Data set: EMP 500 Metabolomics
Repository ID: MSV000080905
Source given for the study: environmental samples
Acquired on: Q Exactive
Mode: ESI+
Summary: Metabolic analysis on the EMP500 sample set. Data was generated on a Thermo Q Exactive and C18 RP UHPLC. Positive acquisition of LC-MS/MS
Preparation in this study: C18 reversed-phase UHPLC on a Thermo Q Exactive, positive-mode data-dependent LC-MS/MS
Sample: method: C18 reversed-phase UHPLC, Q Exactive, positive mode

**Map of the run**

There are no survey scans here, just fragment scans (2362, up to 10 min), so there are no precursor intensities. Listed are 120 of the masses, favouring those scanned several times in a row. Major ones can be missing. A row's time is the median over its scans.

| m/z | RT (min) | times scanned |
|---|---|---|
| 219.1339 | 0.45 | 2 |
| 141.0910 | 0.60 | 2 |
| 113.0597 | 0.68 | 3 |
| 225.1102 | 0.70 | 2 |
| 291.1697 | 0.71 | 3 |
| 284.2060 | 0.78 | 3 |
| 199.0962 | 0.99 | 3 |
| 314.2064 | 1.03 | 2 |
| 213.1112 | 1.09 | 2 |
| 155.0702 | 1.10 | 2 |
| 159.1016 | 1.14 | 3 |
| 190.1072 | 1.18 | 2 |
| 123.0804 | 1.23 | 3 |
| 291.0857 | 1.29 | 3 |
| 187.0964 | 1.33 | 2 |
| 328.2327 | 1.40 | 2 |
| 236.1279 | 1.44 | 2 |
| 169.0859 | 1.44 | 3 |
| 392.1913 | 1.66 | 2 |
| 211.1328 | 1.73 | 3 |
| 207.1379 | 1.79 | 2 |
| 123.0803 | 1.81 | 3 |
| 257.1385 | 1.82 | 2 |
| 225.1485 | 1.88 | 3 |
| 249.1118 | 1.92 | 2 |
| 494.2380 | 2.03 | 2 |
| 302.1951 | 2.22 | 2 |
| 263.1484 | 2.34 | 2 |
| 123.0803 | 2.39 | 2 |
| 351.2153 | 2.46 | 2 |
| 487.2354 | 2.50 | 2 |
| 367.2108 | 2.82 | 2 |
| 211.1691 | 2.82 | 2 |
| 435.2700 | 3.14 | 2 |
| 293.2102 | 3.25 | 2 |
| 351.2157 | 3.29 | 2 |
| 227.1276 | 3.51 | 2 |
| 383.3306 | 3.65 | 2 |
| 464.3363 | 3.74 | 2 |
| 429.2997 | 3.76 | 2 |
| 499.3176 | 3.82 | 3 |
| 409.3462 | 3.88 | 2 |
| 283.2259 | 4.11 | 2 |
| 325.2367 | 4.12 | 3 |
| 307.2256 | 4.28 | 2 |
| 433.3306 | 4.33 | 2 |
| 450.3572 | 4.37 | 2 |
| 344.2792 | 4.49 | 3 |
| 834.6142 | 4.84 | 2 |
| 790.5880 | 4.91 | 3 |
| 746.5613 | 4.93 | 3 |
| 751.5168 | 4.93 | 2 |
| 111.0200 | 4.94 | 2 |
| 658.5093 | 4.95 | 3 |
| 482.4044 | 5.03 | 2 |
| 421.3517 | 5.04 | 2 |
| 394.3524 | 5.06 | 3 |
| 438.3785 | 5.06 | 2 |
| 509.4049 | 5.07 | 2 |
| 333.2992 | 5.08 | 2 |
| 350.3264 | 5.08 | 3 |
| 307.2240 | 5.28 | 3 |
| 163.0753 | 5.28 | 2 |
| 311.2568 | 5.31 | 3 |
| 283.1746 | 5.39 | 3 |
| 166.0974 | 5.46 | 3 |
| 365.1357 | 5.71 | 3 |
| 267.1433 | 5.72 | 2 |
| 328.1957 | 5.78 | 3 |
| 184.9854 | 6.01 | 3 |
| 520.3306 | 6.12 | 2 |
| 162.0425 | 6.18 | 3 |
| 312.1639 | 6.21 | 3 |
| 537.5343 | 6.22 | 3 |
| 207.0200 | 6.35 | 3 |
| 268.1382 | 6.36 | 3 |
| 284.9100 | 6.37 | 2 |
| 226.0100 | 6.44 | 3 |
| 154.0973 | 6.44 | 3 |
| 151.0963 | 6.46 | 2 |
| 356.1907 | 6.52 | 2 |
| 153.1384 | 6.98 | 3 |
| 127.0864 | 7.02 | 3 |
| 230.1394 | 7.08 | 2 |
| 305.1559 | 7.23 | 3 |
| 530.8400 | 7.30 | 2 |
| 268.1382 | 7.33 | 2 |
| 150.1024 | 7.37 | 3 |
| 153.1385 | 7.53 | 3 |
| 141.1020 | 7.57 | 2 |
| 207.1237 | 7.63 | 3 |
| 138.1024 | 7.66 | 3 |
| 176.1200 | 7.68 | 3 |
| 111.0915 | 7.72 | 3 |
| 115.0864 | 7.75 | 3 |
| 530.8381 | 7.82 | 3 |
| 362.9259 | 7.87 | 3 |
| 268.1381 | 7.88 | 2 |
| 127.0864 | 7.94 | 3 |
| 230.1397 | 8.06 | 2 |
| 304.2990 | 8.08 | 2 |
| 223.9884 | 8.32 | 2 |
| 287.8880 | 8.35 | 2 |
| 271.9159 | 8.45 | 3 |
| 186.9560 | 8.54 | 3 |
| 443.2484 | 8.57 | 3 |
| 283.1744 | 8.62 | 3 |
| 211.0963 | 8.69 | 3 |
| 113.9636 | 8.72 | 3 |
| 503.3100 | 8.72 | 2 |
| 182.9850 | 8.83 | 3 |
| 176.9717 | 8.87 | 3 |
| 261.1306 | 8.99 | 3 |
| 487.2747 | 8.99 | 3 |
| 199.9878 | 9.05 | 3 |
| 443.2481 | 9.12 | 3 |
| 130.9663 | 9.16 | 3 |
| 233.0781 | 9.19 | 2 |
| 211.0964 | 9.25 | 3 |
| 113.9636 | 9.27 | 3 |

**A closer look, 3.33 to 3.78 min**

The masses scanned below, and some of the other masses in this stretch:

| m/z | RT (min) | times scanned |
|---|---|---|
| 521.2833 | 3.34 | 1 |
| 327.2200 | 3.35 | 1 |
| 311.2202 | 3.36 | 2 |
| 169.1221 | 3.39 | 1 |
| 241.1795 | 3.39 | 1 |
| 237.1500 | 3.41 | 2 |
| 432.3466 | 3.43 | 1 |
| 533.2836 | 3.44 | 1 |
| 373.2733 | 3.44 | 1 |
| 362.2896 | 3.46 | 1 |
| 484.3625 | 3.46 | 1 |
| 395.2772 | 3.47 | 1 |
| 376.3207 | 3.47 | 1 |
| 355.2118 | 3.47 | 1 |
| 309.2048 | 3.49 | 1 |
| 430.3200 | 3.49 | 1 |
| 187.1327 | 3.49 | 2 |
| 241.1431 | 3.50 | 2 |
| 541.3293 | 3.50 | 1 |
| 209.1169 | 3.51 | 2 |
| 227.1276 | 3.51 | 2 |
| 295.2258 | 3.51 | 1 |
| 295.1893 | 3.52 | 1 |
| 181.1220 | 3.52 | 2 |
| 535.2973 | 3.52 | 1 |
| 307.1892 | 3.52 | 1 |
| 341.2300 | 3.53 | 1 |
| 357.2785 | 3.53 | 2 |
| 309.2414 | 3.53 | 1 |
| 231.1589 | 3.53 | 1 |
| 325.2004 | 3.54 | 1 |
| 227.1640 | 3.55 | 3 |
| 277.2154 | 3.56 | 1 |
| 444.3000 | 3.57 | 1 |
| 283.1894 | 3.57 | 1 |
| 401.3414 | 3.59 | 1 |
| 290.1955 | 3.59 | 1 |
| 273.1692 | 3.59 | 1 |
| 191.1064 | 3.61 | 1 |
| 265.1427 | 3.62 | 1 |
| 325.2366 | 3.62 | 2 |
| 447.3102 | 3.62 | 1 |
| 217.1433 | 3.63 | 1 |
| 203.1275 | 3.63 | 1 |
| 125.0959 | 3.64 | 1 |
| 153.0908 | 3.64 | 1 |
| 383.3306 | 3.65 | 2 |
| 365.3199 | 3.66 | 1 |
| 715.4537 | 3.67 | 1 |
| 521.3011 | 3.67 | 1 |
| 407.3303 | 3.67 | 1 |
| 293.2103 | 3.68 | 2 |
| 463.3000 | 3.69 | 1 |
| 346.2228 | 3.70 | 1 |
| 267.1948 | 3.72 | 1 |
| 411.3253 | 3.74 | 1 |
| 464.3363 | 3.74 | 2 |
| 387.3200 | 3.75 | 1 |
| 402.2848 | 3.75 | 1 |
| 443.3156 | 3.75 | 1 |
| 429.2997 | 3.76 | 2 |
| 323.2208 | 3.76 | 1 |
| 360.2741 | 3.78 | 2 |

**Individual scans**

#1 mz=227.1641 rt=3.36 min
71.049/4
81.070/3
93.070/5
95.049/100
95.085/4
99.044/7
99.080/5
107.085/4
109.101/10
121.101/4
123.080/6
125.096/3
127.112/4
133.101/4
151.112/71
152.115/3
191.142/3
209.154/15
Ion C13H23O3+, likely [M+H]+ of C13H22O3; structure open. Estimated probability 0.93.
Fragment ions: 209.154: C13H21O2+ (loss of H2O); 151.112: C10H15O+ (loss of C3H8O2); 123.080: C8H11O+; 109.101: C8H13+; 107.085: C8H11+; 99.080: C6H11O+; 99.044: C5H7O2+; 95.085: C7H11+; 95.049: C6H7O+; 93.070: C7H9+; 71.049: C4H7O+
Chance of each structure for C13H22O3 [M+H]+: 10% tridecane-2,5,8-trione, CCCCCC(=O)CCC(=O)CCC(C)=O; 90% not listed

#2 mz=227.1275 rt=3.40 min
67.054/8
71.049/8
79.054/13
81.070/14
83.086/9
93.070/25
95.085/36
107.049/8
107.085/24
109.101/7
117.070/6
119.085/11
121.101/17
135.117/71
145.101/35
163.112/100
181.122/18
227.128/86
Composition C12H19O4+; not identified further. Estimated probability 1.00.
Fragment ions: 227.128: C12H19O4+ precursor; 181.122: C11H17O2+ (loss of CH2O2); 163.112: C11H15O+ (loss of CH2O2 + H2O); 145.101: C11H13+; 135.117: C10H15+ (loss of C2H4O4); 121.101: C9H13+; 119.085: C9H11+; 117.070: C9H9+; 109.101: C8H13+; 107.085: C8H11+; 107.049: C7H7O+; 95.085: C7H11+; 93.070: C7H9+; 83.086: C6H11+; 81.070: C6H9+; 79.054: C6H7+; 71.049: C4H7O+; 67.054: C5H7+

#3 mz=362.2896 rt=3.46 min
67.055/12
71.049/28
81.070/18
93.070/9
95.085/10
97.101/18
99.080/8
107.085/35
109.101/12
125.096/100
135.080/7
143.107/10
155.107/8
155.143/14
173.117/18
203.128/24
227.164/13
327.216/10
Ion C19H40NO5+, likely [M+NH4]+ of C19H36O5; structure open. Estimated probability 0.97. Likely class: Fatty Acyls.
Fragment ions: 203.128: C10H19O4+; 173.117: C9H17O3+; 155.143: C10H19O+; 155.107: C9H15O2+; 143.107: C8H15O2+; 135.080: C9H11O+; 125.096: C8H13O+; 109.101: C8H13+; 107.085: C8H11+; 99.080: C6H11O+; 97.101: C7H13+; 95.085: C7H11+; 93.070: C7H9+; 81.070: C6H9+; 71.049: C4H7O+; 67.055: C5H7+

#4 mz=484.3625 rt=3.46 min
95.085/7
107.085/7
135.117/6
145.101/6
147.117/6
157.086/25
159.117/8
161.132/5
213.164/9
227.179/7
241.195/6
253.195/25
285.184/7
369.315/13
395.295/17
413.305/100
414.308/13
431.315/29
Likely CC(CCC(O)C(C)C(=O)O)C1CCC2C3C(O)CC4CC(O)CCC4(C)C3CC(O)C12C or a close isomer (C27H46O6, [M+NH4]+). Estimated probability 0.86. Likely class: Steroids and steroid derivatives.
Fragment ions: 431.315: C27H43O4+ (loss of 2 H2O + NH3); 413.305: C27H41O3+; 395.295: C27H39O2+; 369.315: C26H41O+; 253.195: C19H25+; 241.195: C18H25+; 227.179: C17H23+; 213.164: C16H21+; 161.132: C12H17+; 159.117: C12H15+; 157.086: C8H13O3+; 147.117: C11H15+; 145.101: C11H13+; 135.117: C10H15+; 107.085: C8H11+; 95.085: C7H11+
Chance of each structure for C27H46O6 [M+NH4]+: 31% CC(CCC(O)C(C)C(=O)O)C1CCC2C3C(O)CC4CC(O)CCC4(C)C3CC(O)C12C; 6% CC(CCC(O)C(C)C(=O)O)C1C(O)CC2C3C(O)CC4CC(O)CCC4(C)C3CCC21C; 4% CCC1C(O)C2C(CC(O)C3(C)C(C(C)CC(CO)C(=O)O)CCC23)C2(C)CCC(O)CC12; 3% CC(CCC(O)C(C)C(=O)O)C1CCC2C3CC(O)C4CC(O)CCC4(C)C3CC(O)C12C; 56% not listed

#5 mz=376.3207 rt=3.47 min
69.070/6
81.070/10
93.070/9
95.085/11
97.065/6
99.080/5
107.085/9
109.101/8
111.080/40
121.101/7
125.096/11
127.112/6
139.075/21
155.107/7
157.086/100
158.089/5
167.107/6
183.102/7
Tentative composition C24H42NO2+. Much of the strong signal is not assigned to this ion.

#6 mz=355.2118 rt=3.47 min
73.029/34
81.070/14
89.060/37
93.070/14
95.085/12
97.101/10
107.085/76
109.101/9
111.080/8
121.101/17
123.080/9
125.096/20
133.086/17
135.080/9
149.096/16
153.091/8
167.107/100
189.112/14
Tentative composition C19H31O6+. Estimated probability 0.64.
Fragment ions: 189.112: C9H17O4+; 167.107: C10H15O2+; 153.091: C9H13O2+; 149.096: C10H13O+; 135.080: C9H11O+; 133.086: C6H13O3+; 125.096: C8H13O+; 123.080: C8H11O+; 121.101: C9H13+; 111.080: C7H11O+; 109.101: C8H13+; 107.085: C8H11+; 97.101: C7H13+; 95.085: C7H11+; 93.070: C7H9+; 89.060: C4H9O2+; 81.070: C6H9+; 73.029: C3H5O2+

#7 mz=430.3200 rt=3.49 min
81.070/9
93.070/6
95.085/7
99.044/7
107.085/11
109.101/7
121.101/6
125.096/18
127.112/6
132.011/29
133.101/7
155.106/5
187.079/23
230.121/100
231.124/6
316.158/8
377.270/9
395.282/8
Low-mass fragments fit 155.106 C9H15O2+, 133.101 C10H13+, 127.112 C8H15O+, 125.096 C8H13O+, 121.101 C9H13+, 109.101 C8H13+, 107.085 C8H11+, 99.044 C5H7O2+, 95.085 C7H11+, 93.070 C7H9+, 81.070 C6H9+.

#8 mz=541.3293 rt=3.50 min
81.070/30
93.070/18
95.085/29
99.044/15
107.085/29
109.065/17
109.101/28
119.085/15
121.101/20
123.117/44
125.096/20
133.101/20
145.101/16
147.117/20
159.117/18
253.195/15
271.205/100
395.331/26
Low-mass fragments fit 159.117 C12H15+, 147.117 C11H15+, 145.101 C11H13+, 133.101 C10H13+, 125.096 C8H13O+, 123.117 C9H15+, 121.101 C9H13+, 119.085 C9H11+, 109.101 C8H13+, 109.065 C7H9O+, 107.085 C8H11+, 99.044 C5H7O2+, 95.085 C7H11+, 93.070 C7H9+, 81.070 C6H9+. Tentative formulas, best first: C29H50O7P+ 0.27; C36H45O4+ 0.14.

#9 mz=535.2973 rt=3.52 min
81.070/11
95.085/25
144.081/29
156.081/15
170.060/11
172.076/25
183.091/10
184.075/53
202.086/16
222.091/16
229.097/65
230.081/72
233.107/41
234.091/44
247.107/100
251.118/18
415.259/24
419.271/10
Low-mass fragments fit 156.081 C11H10N+, 144.081 C10H10N+, 95.085 C7H11+, 81.070 C6H9+.

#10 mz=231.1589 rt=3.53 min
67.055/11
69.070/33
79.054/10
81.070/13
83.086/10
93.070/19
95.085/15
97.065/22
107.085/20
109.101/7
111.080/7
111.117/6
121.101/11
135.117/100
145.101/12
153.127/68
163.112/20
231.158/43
Tentatively 11-methoxy-11-oxoundecanoic acid, COC(=O)CCCCCCCCCC(=O)O or a related isomer (C12H22O4, [M+H]+). Estimated probability 0.51.
Fragment ions: 231.158: C12H23O4+ precursor; 163.112: C11H15O+; 153.127: C10H17O+ (loss of C2H6O3); 145.101: C11H13+; 135.117: C10H15+; 121.101: C9H13+; 111.117: C8H15+; 111.080: C7H11O+; 109.101: C8H13+; 107.085: C8H11+; 97.065: C6H9O+; 95.085: C7H11+; 93.070: C7H9+; 83.086: C6H11+; 81.070: C6H9+; 79.054: C6H7+; 69.070: C5H9+; 67.055: C5H7+
Chance of each structure for C12H22O4 [M+H]+: 22% 11-methoxy-11-oxoundecanoic acid, COC(=O)CCCCCCCCCC(=O)O; 13% Dodecanedioic acid, O=C(O)CCCCCCCCCCC(=O)O; 65% not listed

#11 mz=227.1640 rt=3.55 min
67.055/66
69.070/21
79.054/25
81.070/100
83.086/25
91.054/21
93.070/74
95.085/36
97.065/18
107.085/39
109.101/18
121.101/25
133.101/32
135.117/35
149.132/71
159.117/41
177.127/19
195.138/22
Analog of ilicic acid (C=C(C(=O)O)C1CCC2(C)CCCC(C)(O)C2C1); mass difference -26.0157, -C2H2. That gives C13H22O3 ([M+H]+). The formula is firmer than the structure.
Fragment ions: 195.138: C12H19O2+ (loss of CH4O); 177.127: C12H17O+; 159.117: C12H15+; 149.132: C11H17+ (loss of C2H6O3); 135.117: C10H15+ (loss of C3H8O3); 133.101: C10H13+; 121.101: C9H13+; 109.101: C8H13+; 107.085: C8H11+; 97.065: C6H9O+; 95.085: C7H11+; 93.070: C7H9+; 91.054: C7H7+; 83.086: C6H11+; 81.070: C6H9+; 79.054: C6H7+; 69.070: C5H9+; 67.055: C5H7+

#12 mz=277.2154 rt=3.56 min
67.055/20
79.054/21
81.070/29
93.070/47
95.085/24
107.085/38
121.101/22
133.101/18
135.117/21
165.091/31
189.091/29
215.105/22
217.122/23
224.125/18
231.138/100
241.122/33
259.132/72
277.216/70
Composition C18H29O2+; not identified further. Estimated probability 0.97.
Fragment ions: 277.216: C18H29O2+ precursor; 165.091: C10H13O2+; 135.117: C10H15+; 133.101: C10H13+; 121.101: C9H13+; 107.085: C8H11+; 95.085: C7H11+; 93.070: C7H9+; 81.070: C6H9+; 79.054: C6H7+; 67.055: C5H7+

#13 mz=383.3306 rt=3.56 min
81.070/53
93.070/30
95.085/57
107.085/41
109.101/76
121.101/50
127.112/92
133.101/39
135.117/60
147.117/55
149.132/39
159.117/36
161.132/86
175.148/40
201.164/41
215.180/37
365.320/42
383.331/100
Composition C27H43O+; not identified further. Estimated probability 1.00. Likely class: Steroids and steroid derivatives.
Fragment ions: 383.331: C27H43O+ precursor; 365.320: C27H41+ (loss of H2O); 215.180: C16H23+; 201.164: C15H21+; 175.148: C13H19+; 161.132: C12H17+; 159.117: C12H15+; 149.132: C11H17+; 147.117: C11H15+; 135.117: C10H15+; 133.101: C10H13+; 127.112: C8H15O+; 121.101: C9H13+; 109.101: C8H13+; 107.085: C8H11+; 95.085: C7H11+; 93.070: C7H9+; 81.070: C6H9+

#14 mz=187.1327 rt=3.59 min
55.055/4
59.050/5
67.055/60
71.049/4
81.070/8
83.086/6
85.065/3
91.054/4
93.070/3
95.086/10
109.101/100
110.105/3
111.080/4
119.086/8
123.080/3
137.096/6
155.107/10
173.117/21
Ion C10H19O3+, likely [M+H]+ of C10H18O3; structure open. Estimated probability 0.99.
Fragment ions: 173.117: C9H17O3+ (loss of CH2); 155.107: C9H15O2+ (loss of CH4O); 137.096: C9H13O+; 119.086: C9H11+; 109.101: C8H13+ (loss of C2H6O3); 95.086: C7H11+ (loss of C3H8O3); 91.054: C7H7+; 83.086: C6H11+; 81.070: C6H9+; 71.049: C4H7O+; 67.055: C5H7+; 59.050: C3H7O+
Chance of each structure for C10H18O3 [M+H]+: 33% Methyl 9-oxononanoate, COC(=O)CCCCCCCC=O; 67% not listed

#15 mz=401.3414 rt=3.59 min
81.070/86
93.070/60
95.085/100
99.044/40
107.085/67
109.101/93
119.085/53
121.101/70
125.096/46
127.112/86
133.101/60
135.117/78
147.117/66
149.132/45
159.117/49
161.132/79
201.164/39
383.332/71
Ion C27H45O2+, likely [M+H]+ of C27H44O2; structure open. Estimated probability 0.84. Likely class: Steroids and steroid derivatives.
Fragment ions: 383.332: C27H43O+ (loss of H2O); 201.164: C15H21+; 161.132: C12H17+; 159.117: C12H15+; 149.132: C11H17+; 147.117: C11H15+; 135.117: C10H15+; 133.101: C10H13+; 127.112: C8H15O+; 125.096: C8H13O+; 121.101: C9H13+; 119.085: C9H11+; 109.101: C8H13+; 107.085: C8H11+; 99.044: C5H7O2+; 95.085: C7H11+; 93.070: C7H9+; 81.070: C6H9+

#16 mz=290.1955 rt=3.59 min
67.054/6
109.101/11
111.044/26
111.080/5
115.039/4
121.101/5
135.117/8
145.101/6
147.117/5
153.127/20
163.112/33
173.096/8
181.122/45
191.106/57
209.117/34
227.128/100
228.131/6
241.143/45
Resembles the [M+NH4]+ spectrum of 4-Oxododecanedioic acid (O=C(O)CCCCCCCC(=O)CCC(=O)O, m/z 262.1649); the precursor differs by +C2H4. Likely C14H24O5, observed as [M+NH4]+. Likely change: C2H4 more (chain two carbons longer, or two methyls). The link is tentative.
Fragment ions: 227.128: C12H19O4+; 209.117: C12H17O3+; 191.106: C12H15O2+; 181.122: C11H17O2+; 173.096: C12H13O+; 163.112: C11H15O+; 153.127: C10H17O+; 147.117: C11H15+; 145.101: C11H13+; 135.117: C10H15+; 121.101: C9H13+; 111.080: C7H11O+; 111.044: C6H7O2+; 109.101: C8H13+

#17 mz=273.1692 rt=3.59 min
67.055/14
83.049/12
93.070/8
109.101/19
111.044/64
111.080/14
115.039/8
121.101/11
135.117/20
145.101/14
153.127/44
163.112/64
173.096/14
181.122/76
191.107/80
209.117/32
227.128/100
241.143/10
Comes out with scan 16, and together they fit one molecule, C14H24O5, as [M+NH4]+ there and [M+H]+ here. The ion is then C14H25O5+.
Fragment ions: 241.143: C13H21O4+ (loss of CH4O); 227.128: C12H19O4+ (loss of C2H6O); 209.117: C12H17O3+; 191.107: C12H15O2+; 181.122: C11H17O2+ (loss of C3H8O3); 173.096: C12H13O+; 163.112: C11H15O+; 153.127: C10H17O+; 145.101: C11H13+; 135.117: C10H15+; 121.101: C9H13+; 115.039: C5H7O3+; 111.080: C7H11O+; 111.044: C6H7O2+; 109.101: C8H13+; 93.070: C7H9+; 83.049: C5H7O+; 67.055: C5H7+

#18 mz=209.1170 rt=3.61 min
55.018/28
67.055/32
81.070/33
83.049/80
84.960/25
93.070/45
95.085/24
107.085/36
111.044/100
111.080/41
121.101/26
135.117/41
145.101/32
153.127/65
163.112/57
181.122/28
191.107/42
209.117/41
Composition C12H17O3+; not identified further. Estimated probability 1.00.
Fragment ions: 209.117: C12H17O3+ precursor; 191.107: C12H15O2+ (loss of H2O); 181.122: C11H17O2+ (loss of CO); 163.112: C11H15O+ (loss of CH2O2); 153.127: C10H17O+ (loss of C2O2); 145.101: C11H13+ (loss of CH2O2 + H2O); 135.117: C10H15+ (loss of C2H2O3); 121.101: C9H13+ (loss of C3H4O3); 111.080: C7H11O+ (loss of C5H6O2); 111.044: C6H7O2+ (loss of C6H10O); 107.085: C8H11+; 95.085: C7H11+; 93.070: C7H9+; 83.049: C5H7O+; 81.070: C6H9+; 67.055: C5H7+; 55.018: C3H3O+

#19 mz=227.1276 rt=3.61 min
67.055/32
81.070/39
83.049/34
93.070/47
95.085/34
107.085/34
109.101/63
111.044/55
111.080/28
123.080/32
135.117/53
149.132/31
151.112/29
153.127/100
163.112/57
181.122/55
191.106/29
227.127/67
Composition C12H19O4+; not identified further. Estimated probability 1.00.
Fragment ions: 227.127: C12H19O4+ precursor; 191.106: C12H15O2+ (loss of 2 H2O); 181.122: C11H17O2+ (loss of CH2O2); 163.112: C11H15O+ (loss of CH2O2 + H2O); 153.127: C10H17O+ (loss of C2H2O3); 151.112: C10H15O+ (loss of C2H4O3); 149.132: C11H17+ (loss of CH2O4); 135.117: C10H15+ (loss of C2H4O4); 123.080: C8H11O+; 111.080: C7H11O+; 111.044: C6H7O2+; 109.101: C8H13+; 107.085: C8H11+; 95.085: C7H11+; 93.070: C7H9+; 83.049: C5H7O+; 81.070: C6H9+; 67.055: C5H7+

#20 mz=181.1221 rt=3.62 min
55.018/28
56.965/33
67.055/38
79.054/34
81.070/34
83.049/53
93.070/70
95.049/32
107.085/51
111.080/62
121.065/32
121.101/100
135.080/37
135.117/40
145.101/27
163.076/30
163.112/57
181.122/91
Composition C11H17O2+; not identified further. Estimated probability 1.00.
Fragment ions: 181.122: C11H17O2+ precursor; 163.112: C11H15O+ (loss of H2O); 145.101: C11H13+ (loss of 2 H2O); 135.117: C10H15+ (loss of CH2O2); 135.080: C9H11O+ (loss of C2H6O); 121.101: C9H13+ (loss of C2H4O2); 121.065: C8H9O+ (loss of C3H8O); 111.080: C7H11O+ (loss of C4H6O); 107.085: C8H11+ (loss of C3H6O2); 95.049: C6H7O+ (loss of C5H10O); 93.070: C7H9+ (loss of C4H8O2); 83.049: C5H7O+ (loss of C6H10O); 81.070: C6H9+; 79.054: C6H7+; 67.055: C5H7+; 55.018: C3H3O+

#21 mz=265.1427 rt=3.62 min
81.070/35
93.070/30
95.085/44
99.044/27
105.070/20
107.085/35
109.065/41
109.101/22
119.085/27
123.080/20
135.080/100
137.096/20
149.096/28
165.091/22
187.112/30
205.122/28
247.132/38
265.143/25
Composition C15H21O4+; not identified further. Estimated probability 1.00.
Fragment ions: 265.143: C15H21O4+ precursor; 247.132: C15H19O3+ (loss of H2O); 205.122: C13H17O2+ (loss of C2H4O2); 187.112: C13H15O+ (loss of C2H6O3); 165.091: C10H13O2+; 149.096: C10H13O+; 137.096: C9H13O+; 135.080: C9H11O+; 123.080: C8H11O+; 119.085: C9H11+; 109.101: C8H13+; 109.065: C7H9O+; 107.085: C8H11+; 105.070: C8H9+; 99.044: C5H7O2+; 95.085: C7H11+; 93.070: C7H9+; 81.070: C6H9+

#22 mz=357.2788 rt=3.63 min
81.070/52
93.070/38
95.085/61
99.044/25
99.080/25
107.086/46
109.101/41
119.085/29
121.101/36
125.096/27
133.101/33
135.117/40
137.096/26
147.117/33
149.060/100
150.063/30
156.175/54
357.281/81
Composition C24H37O2+; not identified further. Estimated probability 0.94.
Fragment ions: 357.281: C24H37O2+ precursor; 149.060: C9H9O2+; 147.117: C11H15+; 137.096: C9H13O+; 135.117: C10H15+; 133.101: C10H13+; 125.096: C8H13O+; 121.101: C9H13+; 119.085: C9H11+; 109.101: C8H13+; 107.086: C8H11+; 99.080: C6H11O+; 99.044: C5H7O2+; 95.085: C7H11+; 93.070: C7H9+; 81.070: C6H9+

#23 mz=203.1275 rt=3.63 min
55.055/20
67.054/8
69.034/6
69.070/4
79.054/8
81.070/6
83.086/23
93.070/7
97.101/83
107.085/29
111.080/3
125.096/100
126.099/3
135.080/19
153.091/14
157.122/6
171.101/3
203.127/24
Composition C10H19O4+; not identified further. May be an in-source fragment. Estimated probability 1.00.
Fragment ions: 203.127: C10H19O4+ precursor; 157.122: C9H17O2+ (loss of CH2O2); 153.091: C9H13O2+; 135.080: C9H11O+; 125.096: C8H13O+ (loss of C2H6O3); 107.085: C8H11+; 97.101: C7H13+; 93.070: C7H9+; 83.086: C6H11+; 81.070: C6H9+; 79.054: C6H7+; 69.070: C5H9+; 69.034: C4H5O+; 67.054: C5H7+; 55.055: C4H7+

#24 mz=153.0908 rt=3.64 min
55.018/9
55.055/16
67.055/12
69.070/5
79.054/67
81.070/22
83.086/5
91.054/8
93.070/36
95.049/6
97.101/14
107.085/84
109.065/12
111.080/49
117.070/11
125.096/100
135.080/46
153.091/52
Composition C9H13O2+; not identified further. May be an in-source fragment. Estimated probability 1.00.
Fragment ions: 153.091: C9H13O2+ precursor; 135.080: C9H11O+ (loss of H2O); 125.096: C8H13O+ (loss of CO); 117.070: C9H9+ (loss of 2 H2O); 111.080: C7H11O+ (loss of C2H2O); 109.065: C7H9O+ (loss of C2H4O); 107.085: C8H11+ (loss of CH2O2); 97.101: C7H13+ (loss of C2O2); 95.049: C6H7O+ (loss of C3H6O); 93.070: C7H9+ (loss of C2H4O2); 91.054: C7H7+ (loss of C2H6O2); 83.086: C6H11+ (loss of C3H2O2); 81.070: C6H9+ (loss of C3H4O2); 79.054: C6H7+ (loss of C3H6O2); 69.070: C5H9+ (loss of C4H4O2); 67.055: C5H7+ (loss of C4H6O2); 55.055: C4H7+ (loss of C5H6O2); 55.018: C3H3O+ (loss of C6H10O)

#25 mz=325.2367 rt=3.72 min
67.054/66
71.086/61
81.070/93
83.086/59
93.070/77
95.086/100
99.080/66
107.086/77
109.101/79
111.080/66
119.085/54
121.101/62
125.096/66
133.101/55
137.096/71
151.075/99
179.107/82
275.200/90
Composition C19H33O4+; not identified further. Estimated probability 1.00.
Fragment ions: 275.200: C18H27O2+; 179.107: C11H15O2+; 151.075: C9H11O2+; 137.096: C9H13O+; 133.101: C10H13+; 125.096: C8H13O+; 121.101: C9H13+; 119.085: C9H11+; 111.080: C7H11O+; 109.101: C8H13+; 107.086: C8H11+; 99.080: C6H11O+; 95.086: C7H11+; 93.070: C7H9+; 83.086: C6H11+; 81.070: C6H9+; 71.086: C5H11+; 67.054: C5H7+

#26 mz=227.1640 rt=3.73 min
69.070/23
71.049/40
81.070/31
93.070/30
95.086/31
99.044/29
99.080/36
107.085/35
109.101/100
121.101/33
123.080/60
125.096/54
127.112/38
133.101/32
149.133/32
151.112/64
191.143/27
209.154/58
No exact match. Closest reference: 7-methylidene-10-oxo-4-propan-2-ylundec-5-enoic acid, C=C(C=CC(CCC(=O)O)C(C)C)CCC(C)=O ([M+H]+ 253.1798), shifted by -26.0157 (-C2H2). Likely C13H22O3, observed as [M+H]+. The link is tentative.
Fragment ions: 209.154: C13H21O2+ (loss of H2O); 191.143: C13H19O+ (loss of 2 H2O); 151.112: C10H15O+ (loss of C3H8O2); 149.133: C11H17+ (loss of C2H6O3); 133.101: C10H13+; 127.112: C8H15O+; 123.080: C8H11O+; 121.101: C9H13+; 109.101: C8H13+; 107.085: C8H11+; 99.044: C5H7O2+; 95.086: C7H11+; 93.070: C7H9+; 81.070: C6H9+; 71.049: C4H7O+; 69.070: C5H9+

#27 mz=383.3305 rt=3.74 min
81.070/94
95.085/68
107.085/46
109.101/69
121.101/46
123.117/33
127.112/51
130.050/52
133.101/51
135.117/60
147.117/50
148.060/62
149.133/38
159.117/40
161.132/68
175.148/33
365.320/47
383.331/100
Comes out with scan 15, and together they fit one molecule, C27H44O2, as [M+H]+ there and [M+H-H2O]+ here. That would make the ion C27H43O+.
Fragment ions: 383.331: C27H43O+ precursor; 365.320: C27H41+ (loss of H2O); 175.148: C13H19+; 161.132: C12H17+; 159.117: C12H15+; 149.133: C11H17+; 147.117: C11H15+; 135.117: C10H15+; 133.101: C10H13+; 127.112: C8H15O+; 123.117: C9H15+; 121.101: C9H13+; 109.101: C8H13+; 107.085: C8H11+; 95.085: C7H11+; 81.070: C6H9+

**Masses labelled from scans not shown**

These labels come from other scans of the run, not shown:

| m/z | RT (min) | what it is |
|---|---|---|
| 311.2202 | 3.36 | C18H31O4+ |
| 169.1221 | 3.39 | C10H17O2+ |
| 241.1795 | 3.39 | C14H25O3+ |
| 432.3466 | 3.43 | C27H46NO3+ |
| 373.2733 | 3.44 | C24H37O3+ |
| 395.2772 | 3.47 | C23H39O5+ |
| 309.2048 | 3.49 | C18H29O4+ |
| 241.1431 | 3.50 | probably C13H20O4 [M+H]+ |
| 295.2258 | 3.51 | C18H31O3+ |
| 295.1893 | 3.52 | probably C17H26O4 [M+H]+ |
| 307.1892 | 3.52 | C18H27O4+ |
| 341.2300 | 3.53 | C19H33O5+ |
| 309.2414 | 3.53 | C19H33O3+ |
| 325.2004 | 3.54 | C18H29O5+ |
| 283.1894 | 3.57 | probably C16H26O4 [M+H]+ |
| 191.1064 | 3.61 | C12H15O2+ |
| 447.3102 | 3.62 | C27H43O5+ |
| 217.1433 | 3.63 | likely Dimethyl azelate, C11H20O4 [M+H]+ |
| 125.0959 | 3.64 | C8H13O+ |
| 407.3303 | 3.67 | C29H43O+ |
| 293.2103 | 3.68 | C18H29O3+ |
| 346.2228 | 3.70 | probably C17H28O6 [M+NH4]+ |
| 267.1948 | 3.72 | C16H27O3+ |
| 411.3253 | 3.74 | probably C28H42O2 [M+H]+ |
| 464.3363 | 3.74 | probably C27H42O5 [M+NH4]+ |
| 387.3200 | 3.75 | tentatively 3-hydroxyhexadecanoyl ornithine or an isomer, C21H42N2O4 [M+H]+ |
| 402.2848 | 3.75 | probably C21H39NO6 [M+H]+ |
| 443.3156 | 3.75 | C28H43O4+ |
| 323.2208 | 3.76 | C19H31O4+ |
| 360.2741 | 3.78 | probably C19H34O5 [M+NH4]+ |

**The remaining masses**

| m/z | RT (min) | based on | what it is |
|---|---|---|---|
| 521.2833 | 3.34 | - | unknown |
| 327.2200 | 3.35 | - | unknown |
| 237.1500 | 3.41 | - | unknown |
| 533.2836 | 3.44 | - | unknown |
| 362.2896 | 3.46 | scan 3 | probably C19H36O5 [M+NH4]+ |
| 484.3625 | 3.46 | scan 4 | likely CC(CCC(O)C(C)C(=O)O)C1CCC2C3C(O)CC4CC(O)CCC4(C)C3CC(O)C12C or an isomer, C27H46O6 [M+NH4]+ |
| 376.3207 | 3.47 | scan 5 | tentatively C24H42NO2+ (the spectrum may be mixed) |
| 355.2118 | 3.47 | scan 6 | tentatively C19H31O6+ |
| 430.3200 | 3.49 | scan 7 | unknown |
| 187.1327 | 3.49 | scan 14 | probably C10H18O3 [M+H]+ |
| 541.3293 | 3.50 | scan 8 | unknown |
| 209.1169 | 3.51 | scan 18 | C12H17O3+ |
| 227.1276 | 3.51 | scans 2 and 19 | C12H19O4+ |
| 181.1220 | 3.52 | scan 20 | C11H17O2+ |
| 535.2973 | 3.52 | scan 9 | unknown |
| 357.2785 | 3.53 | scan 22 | C24H37O2+ |
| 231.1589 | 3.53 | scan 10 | tentatively 11-methoxy-11-oxoundecanoic acid or an isomer, C12H22O4 [M+H]+ |
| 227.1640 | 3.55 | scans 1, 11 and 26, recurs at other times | probably C13H22O3 [M+H]+ (perhaps background, or a peak's tail) |
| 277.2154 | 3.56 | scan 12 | C18H29O2+ |
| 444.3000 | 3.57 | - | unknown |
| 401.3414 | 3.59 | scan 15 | probably C27H44O2 [M+H]+ |
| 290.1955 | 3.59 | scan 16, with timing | probably [M+NH4]+ of the molecule that gives 273.1692 (C14H24O5) |
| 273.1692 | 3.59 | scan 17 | probably C14H24O5 [M+H]+ |
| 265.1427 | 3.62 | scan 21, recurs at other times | C15H21O4+ (perhaps background, or a peak's tail) |
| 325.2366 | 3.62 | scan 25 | C19H33O4+ |
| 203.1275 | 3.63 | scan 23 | C10H19O4+ |
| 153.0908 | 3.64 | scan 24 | C9H13O2+ |
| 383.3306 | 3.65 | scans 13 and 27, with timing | probably [M+H-H2O]+ of the molecule that gives 401.3414 (C27H44O2) |
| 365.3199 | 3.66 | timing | probably [M+H-2H2O]+ of the molecule that gives 401.3414 (C27H44O2) |
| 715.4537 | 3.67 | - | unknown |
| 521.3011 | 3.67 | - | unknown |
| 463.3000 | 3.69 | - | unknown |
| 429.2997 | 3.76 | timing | probably [M+H-H2O]+ of the molecule that gives 464.3363 (C27H42O5) |

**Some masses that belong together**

- At 3.59 min, 3 masses probably come from one molecule, C27H44O2: 401.3414 [M+H]+, 383.3306 [M+H-H2O]+ and 365.3199 [M+H-2H2O]+.
- At 3.59 min, 2 masses probably come from one molecule, C14H24O5: 273.1692 [M+H]+ and 290.1955 [M+NH4]+.
- At 3.74 min, 2 masses probably come from one molecule, C27H42O5: 464.3363 [M+NH4]+ and 429.2997 [M+H-H2O]+.